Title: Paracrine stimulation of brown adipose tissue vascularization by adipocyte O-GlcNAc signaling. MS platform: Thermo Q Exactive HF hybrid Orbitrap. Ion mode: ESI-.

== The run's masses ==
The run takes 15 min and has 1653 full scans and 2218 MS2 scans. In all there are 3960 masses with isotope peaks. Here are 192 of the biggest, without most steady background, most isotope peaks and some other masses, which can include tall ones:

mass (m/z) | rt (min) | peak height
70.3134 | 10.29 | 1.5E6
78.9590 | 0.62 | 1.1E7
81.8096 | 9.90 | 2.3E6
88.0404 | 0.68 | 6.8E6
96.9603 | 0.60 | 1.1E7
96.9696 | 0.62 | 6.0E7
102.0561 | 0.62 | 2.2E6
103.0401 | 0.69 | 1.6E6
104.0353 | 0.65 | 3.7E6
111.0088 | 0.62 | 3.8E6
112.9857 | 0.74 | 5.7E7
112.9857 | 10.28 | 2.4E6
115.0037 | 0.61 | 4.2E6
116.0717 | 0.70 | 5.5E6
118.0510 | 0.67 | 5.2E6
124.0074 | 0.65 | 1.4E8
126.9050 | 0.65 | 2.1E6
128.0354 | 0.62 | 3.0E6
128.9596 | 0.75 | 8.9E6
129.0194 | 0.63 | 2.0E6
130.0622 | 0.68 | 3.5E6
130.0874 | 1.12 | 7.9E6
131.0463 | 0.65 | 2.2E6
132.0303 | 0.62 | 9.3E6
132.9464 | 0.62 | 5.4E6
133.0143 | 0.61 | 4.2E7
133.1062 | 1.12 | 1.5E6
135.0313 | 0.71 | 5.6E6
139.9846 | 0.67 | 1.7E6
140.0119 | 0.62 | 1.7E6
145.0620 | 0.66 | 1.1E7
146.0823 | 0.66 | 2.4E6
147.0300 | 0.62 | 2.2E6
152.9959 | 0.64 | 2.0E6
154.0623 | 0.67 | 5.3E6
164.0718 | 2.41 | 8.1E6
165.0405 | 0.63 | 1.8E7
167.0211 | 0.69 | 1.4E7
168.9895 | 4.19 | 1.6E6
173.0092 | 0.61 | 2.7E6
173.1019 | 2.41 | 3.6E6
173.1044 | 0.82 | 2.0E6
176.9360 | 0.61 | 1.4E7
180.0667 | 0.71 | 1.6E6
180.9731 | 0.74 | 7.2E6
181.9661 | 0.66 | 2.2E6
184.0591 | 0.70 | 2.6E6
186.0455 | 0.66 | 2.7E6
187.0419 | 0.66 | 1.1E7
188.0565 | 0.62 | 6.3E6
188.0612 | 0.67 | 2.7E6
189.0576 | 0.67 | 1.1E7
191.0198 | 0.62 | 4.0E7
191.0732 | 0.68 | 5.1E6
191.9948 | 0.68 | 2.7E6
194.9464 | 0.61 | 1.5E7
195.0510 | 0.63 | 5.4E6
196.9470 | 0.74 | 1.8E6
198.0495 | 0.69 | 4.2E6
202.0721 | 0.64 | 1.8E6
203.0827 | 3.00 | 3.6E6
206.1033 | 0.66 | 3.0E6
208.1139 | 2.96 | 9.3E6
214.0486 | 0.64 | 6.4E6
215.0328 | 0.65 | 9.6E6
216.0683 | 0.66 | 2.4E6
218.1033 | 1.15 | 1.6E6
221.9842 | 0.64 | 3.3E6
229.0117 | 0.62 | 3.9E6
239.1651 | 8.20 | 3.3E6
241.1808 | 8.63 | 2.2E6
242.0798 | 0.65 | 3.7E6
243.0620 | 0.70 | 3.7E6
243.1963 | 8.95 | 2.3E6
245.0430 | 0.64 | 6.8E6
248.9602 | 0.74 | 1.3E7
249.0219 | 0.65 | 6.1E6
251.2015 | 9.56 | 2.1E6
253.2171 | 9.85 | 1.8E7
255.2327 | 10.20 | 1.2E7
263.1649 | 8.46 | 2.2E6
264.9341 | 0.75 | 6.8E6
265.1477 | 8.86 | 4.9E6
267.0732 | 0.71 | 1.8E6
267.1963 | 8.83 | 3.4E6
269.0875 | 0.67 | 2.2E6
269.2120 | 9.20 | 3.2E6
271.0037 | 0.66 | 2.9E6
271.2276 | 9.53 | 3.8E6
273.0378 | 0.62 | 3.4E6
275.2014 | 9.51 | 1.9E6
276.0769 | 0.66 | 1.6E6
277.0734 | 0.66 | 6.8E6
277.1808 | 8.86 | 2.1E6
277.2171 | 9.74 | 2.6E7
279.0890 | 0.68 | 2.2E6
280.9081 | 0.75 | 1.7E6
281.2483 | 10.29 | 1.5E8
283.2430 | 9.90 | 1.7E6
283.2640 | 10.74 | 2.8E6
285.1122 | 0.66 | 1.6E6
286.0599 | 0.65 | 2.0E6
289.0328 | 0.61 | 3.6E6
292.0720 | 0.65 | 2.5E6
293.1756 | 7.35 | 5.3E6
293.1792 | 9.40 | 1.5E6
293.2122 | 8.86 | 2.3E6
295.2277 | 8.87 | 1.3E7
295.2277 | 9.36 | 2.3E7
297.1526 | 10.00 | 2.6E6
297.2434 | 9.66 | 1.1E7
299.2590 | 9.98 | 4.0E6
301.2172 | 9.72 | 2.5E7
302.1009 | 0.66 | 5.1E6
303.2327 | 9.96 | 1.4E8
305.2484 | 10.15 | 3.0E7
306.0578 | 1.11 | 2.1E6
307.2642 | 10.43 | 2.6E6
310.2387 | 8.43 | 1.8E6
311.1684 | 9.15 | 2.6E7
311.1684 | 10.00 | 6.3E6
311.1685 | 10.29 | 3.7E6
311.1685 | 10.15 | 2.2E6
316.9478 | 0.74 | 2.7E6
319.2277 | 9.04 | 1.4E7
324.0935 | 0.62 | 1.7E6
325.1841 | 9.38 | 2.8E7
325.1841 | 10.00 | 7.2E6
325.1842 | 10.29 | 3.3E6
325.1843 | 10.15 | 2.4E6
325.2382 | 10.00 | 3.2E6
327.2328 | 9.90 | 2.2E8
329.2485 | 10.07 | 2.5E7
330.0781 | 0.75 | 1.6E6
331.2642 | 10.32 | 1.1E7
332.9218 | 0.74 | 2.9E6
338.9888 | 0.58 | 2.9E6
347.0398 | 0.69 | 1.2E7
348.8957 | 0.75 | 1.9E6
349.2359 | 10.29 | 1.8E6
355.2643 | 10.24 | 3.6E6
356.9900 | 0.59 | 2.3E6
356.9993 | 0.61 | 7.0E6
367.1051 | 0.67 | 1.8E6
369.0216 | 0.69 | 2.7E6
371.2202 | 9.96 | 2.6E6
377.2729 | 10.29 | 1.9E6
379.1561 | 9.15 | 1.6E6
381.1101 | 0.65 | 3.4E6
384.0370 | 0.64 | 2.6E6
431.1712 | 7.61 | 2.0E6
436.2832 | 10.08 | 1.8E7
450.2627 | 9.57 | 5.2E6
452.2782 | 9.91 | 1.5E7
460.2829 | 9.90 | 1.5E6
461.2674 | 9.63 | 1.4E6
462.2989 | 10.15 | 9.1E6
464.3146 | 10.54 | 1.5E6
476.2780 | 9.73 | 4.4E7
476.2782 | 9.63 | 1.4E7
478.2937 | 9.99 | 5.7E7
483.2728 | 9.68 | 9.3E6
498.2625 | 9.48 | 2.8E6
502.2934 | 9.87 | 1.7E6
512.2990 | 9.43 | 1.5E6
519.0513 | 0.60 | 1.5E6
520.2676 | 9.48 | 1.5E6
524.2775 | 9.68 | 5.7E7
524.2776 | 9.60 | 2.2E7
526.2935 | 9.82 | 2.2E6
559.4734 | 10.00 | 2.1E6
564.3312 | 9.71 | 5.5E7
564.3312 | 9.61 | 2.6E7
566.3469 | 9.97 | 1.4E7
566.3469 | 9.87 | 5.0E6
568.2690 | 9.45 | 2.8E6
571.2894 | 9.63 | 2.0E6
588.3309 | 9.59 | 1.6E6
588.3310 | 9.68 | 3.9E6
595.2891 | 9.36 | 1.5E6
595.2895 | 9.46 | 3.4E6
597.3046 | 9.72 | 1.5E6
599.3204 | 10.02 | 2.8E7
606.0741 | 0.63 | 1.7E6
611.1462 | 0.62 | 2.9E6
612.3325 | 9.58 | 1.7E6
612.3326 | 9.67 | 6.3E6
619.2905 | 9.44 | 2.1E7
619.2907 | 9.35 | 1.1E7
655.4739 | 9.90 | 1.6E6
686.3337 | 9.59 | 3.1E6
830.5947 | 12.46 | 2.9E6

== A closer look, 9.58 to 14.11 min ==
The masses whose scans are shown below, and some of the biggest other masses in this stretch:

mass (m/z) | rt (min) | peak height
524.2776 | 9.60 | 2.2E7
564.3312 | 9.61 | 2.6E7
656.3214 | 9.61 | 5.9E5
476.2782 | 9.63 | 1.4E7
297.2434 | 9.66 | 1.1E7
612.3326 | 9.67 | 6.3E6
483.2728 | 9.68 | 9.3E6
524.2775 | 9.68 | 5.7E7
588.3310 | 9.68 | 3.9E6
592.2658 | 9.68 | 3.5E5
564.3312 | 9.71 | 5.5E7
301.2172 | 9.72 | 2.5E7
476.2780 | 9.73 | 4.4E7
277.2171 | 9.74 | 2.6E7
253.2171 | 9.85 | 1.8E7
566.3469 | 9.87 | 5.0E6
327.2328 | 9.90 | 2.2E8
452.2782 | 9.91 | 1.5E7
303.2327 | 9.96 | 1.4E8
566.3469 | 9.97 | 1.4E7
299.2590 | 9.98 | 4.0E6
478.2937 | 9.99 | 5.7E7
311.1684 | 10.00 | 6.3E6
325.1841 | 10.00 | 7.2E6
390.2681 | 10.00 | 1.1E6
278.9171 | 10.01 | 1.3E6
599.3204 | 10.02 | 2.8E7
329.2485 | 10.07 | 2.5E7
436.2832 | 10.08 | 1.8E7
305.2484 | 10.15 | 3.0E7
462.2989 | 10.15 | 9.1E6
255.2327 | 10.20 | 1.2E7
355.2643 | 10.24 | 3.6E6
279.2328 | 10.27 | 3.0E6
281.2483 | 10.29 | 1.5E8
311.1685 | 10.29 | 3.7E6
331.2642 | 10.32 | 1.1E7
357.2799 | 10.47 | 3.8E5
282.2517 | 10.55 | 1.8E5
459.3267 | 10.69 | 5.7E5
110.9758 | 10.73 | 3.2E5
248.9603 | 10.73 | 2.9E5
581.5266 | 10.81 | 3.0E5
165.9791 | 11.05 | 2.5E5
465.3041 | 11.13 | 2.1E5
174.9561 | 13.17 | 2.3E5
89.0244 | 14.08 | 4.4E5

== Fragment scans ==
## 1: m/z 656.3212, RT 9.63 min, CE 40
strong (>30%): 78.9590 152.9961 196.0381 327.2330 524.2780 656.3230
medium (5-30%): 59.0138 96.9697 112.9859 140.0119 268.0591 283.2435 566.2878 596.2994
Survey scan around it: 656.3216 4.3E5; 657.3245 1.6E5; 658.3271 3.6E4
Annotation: Losses from the precursor: C5H8O4 to 524.2780. Ranked ion formulas (unconfirmed): C32H51NO11P- 0.77. If right, neutral C32H52NO11P, [M-H]-. Under C32H51NO11P-: fragments: 596.2994 C30H47NO9P-, 566.2878 C29H45NO8P-, 524.2780 C27H43NO7P-, 327.2330 C22H31O2-, 283.2435 C21H31-, 268.0591 C8H15NO7P-, 196.0381 C5H11NO5P-, 152.9961 C3H6O5P-, 140.0119 C2H7NO4P-, 96.9697 H2O4P-, 78.9590 O3P-, 59.0138 C2H3O2-. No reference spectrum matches.

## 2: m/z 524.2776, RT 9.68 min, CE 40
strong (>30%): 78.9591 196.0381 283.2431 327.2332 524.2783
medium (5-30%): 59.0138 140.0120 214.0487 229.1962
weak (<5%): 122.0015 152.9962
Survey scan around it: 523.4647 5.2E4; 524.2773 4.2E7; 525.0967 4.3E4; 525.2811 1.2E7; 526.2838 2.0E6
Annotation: LPE 22:6, C27H44NO7P, [M-H]-; lysophosphatidylethanolamine by its class-specific fragments. The chain is known only by its carbons and double bonds.
Peak assignments: 524.2783 C27H43NO7P- (precursor); 327.2332 C22H31O2-; 283.2431 C21H31-; 229.1962 C17H25-; 214.0487 C5H13NO6P-; 196.0381 C5H11NO5P-; 152.9962 C3H6O5P-; 140.0120 C2H7NO4P-; 78.9591 O3P-; 59.0138 C2H3O2-

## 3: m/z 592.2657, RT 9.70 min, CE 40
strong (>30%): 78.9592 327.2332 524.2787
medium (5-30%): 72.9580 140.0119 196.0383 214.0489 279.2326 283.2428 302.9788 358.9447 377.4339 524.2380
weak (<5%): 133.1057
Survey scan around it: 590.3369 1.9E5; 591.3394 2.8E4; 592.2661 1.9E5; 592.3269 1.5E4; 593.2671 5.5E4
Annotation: Elutes with scan 2, and the two masses fit one molecule, C27H44NO7P, as [M-H]- there and [M-H+HCOONa]- here. A weak lead: LPE 22:6, C27H44NO7P, [M-H+HCOONa]-. This ion alone may not settle the call. (p = 0.69).
Peak assignments: 524.2380 C24H40NNaO8P-; 327.2332 C22H31O2-; 283.2428 C21H31-; 279.2326 C18H31O2-; 78.9592 O3P-

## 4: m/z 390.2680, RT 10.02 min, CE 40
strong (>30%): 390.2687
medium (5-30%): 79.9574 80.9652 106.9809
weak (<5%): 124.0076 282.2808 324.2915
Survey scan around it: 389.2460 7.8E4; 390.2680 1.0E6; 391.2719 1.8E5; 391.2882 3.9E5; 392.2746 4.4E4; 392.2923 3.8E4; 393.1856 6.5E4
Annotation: [M-H]- of C20H41NO4S; a weak lead is Tau-C18:0, CCCCCCCCCCCCCCCCCC(=O)NCCS(=O)(=O)O or something close to it. (p = 0.60).
Peak assignments: 390.2687 C20H40NO4S- (precursor); 124.0076 C2H6NO3S-; 106.9809 C2H3O3S-; 80.9652 HO3S-

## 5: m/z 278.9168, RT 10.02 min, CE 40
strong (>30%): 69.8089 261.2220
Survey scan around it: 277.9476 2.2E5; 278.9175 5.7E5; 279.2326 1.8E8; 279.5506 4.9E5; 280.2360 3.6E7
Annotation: Likely multiply charged ion. This ion alone may not settle the call. (p = 0.90) The spectrum may be mixed.

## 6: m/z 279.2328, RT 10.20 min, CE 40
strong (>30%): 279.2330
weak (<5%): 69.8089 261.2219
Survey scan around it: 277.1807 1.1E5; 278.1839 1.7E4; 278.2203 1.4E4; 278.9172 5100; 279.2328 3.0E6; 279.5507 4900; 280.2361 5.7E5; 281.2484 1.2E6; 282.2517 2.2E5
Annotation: Ion formula C18H31O2-; adduct and structure open. A better scan would help confirm this.

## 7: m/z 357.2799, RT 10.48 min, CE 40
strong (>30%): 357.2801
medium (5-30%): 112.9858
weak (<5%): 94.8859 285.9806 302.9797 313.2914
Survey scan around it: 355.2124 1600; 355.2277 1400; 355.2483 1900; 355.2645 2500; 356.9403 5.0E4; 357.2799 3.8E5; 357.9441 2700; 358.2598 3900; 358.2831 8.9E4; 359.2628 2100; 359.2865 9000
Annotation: Best ion formula, uncertain: C24H37O2-.

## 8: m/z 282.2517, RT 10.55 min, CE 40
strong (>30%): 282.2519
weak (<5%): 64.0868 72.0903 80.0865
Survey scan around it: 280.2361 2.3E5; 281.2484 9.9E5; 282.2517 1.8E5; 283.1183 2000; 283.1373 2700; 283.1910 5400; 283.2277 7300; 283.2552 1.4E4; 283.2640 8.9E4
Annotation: Best ion formula, uncertain: C18H33O2-. The selected precursor is its M+1 isotope peak.

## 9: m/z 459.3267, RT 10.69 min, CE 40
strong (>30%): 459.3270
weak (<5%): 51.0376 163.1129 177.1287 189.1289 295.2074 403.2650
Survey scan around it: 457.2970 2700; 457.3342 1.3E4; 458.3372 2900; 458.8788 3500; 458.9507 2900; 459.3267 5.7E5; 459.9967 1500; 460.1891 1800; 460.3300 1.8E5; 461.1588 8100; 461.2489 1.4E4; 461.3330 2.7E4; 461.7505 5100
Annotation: Losses from the precursor: C4H8 to 403.2650. No formula scored well. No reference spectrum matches.

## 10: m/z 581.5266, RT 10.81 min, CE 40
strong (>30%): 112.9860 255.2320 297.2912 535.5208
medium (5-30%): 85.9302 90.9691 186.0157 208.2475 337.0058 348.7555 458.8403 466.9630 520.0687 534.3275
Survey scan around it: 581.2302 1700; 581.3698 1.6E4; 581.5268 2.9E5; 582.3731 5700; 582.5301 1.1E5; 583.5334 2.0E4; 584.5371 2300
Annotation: Best ion formula, uncertain: C35H69N2O4-. Much of the strong signal is not assigned to this ion.

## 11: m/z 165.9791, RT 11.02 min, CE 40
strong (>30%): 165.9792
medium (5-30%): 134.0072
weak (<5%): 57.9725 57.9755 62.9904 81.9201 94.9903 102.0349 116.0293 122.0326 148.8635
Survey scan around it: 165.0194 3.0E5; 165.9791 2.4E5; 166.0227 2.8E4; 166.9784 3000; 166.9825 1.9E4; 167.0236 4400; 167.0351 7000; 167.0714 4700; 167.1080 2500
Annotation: Ranked ion formulas (unconfirmed): C7H4NS2- 0.93. If right, neutral C7H5NS2, [M-H]-. Under C7H4NS2-: peaks explained: 134.0072 C7H4NS-, 102.0349 C7H4N-, 57.9755 CNS-. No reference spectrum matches.

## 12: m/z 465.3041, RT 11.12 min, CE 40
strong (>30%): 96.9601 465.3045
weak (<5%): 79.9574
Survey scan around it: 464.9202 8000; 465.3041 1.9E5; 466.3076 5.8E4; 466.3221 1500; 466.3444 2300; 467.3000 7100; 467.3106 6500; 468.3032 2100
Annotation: [M-H]- of C27H46O4S; a weak lead is cholesterol sulfate, CC(C)CCCC(C)C1CCC2C3CC=C4CC(OS(=O)(=O)O)CCC4(C)C3CCC12C or something close to it. (p = 0.66).
Ranked candidates for C27H46O4S [M-H]-: cholesterol sulfate, CC(C)CCCC(C)C1CCC2C3CC=C4CC(OS(=O)(=O)O)CCC4(C)C3CCC12C 47%; CC(C)CCCC(C)C1CCC2C3CC=C4C(OS(=O)(=O)O)CCCC4(C)C3CCC12C 6%; CC(CCC(C)(C)C)C1CCC2C3CC=C4CC(OS(=O)(=O)O)CCC4(C)C3CCC12C 6%; CC(C)CCCC(C)C1CC2C3CC=C4CC(OS(=O)(=O)O)CCC4(C)C3CCC2(C)C1 4%; CC(C)CCCC(C)C1CCC2C3CC=C4CCCC(OS(=O)(=O)O)C4(C)C3CCC12C 4%; not listed 33%
Peak assignments: 465.3045 C27H45O4S- (precursor); 96.9601 HO4S-

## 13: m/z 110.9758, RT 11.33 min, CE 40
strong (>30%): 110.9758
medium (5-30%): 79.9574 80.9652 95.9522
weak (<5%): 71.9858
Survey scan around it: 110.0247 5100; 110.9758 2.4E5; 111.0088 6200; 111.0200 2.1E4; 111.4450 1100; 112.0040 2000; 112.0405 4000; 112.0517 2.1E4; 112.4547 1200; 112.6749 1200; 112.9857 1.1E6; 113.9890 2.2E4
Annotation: Tentatively Methyl bisulfate, COS(=O)(=O)O (CH4O4S, [M-H]-). (p = 0.65).
Ranked candidates for CH4O4S [M-H]-: Methyl bisulfate, COS(=O)(=O)O 65%; not listed 35%
Peak assignments: 110.9758 CH3O4S- (precursor); 80.9652 HO3S-

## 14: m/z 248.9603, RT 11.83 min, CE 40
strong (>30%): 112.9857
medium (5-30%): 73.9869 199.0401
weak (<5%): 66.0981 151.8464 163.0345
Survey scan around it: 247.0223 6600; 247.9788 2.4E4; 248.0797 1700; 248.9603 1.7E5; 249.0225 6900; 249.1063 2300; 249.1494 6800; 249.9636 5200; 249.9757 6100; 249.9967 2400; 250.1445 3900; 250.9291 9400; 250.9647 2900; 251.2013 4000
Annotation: Likely inorganic or metal-containing ion. (p = 0.65)

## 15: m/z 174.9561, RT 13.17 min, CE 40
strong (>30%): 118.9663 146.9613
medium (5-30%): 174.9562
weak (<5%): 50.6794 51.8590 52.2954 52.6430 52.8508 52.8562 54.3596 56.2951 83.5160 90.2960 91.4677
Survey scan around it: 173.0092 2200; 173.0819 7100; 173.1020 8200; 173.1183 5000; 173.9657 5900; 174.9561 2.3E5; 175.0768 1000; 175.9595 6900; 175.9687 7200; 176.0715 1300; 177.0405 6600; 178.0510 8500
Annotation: Likely inorganic or metal-containing ion. A better scan would help confirm this. (p = 0.71)

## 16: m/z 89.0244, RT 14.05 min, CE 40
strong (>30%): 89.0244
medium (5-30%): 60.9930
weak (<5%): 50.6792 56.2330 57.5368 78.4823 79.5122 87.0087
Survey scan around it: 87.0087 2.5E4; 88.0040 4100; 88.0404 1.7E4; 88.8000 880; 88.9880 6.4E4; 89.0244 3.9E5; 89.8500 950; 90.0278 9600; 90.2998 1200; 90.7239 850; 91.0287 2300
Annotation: Ion formula C3H5O3-; adduct and structure open. A better scan would help confirm this.

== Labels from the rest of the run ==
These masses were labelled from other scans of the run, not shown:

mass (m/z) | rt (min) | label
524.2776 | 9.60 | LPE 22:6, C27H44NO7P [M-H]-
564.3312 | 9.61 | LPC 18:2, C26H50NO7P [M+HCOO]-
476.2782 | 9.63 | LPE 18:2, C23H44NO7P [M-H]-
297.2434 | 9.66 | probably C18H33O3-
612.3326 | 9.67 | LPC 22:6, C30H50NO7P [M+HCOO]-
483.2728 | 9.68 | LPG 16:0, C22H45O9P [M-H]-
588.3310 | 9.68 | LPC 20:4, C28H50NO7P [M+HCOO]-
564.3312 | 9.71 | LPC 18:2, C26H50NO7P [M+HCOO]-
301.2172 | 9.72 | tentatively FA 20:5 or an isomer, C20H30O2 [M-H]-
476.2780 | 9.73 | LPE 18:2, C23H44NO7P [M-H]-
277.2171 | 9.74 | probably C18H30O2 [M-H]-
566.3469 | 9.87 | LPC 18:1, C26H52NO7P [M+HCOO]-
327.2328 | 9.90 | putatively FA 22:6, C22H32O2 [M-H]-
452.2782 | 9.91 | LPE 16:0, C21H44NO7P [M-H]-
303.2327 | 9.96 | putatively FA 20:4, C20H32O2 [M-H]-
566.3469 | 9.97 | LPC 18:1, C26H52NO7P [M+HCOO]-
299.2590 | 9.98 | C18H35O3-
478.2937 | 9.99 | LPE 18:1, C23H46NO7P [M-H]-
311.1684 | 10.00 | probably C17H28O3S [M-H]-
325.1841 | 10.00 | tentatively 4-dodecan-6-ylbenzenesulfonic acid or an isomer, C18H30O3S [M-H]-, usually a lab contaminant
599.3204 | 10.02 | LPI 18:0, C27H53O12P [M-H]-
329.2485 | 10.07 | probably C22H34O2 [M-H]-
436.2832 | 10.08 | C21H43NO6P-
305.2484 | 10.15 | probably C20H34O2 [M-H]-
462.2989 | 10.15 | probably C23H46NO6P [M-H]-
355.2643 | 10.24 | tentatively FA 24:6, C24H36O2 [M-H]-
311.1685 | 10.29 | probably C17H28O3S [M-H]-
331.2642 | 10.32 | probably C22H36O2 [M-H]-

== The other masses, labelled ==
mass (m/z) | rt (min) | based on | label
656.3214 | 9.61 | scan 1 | unknown
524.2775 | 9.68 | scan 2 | LPE 22:6, C27H44NO7P [M-H]-
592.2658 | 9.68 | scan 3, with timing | probably [M-H+HCOONa]- of the molecule that gives 524.2775 (LPE 22:6)
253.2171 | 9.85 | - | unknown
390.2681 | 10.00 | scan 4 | tentatively Tau-C18:0 or an isomer, C20H41NO4S [M-H]-
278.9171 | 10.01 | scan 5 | probably a multiply charged ion
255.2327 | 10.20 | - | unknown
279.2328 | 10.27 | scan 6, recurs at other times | probably C18H31O2- (perhaps background, or a peak's tail)
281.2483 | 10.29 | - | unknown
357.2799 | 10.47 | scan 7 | tentatively C24H37O2-
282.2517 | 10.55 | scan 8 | perhaps an isotope peak of C18H33O2-
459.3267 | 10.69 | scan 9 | unknown
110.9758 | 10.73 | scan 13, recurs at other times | tentatively Methyl bisulfate, CH4O4S [M-H]- (perhaps background, or a peak's tail)
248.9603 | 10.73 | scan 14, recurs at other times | probably an inorganic or metal-containing ion (perhaps background, or a peak's tail)
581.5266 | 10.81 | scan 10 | tentatively C35H69N2O4- (the spectrum may be mixed)
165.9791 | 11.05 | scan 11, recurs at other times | unknown (perhaps background, or a peak's tail)
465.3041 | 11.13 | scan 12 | tentatively cholesterol sulfate or an isomer, C27H46O4S [M-H]-
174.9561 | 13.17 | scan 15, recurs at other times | probably an inorganic or metal-containing ion (perhaps background, or a peak's tail)
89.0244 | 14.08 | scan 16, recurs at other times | probably C3H5O3- (perhaps background, or a peak's tail)

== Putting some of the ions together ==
- At 9.68 min, 2 masses probably come from one molecule, LPE 22:6 (C27H44NO7P): 524.2775 [M-H]- and 592.2658 [M-H+HCOONa]-.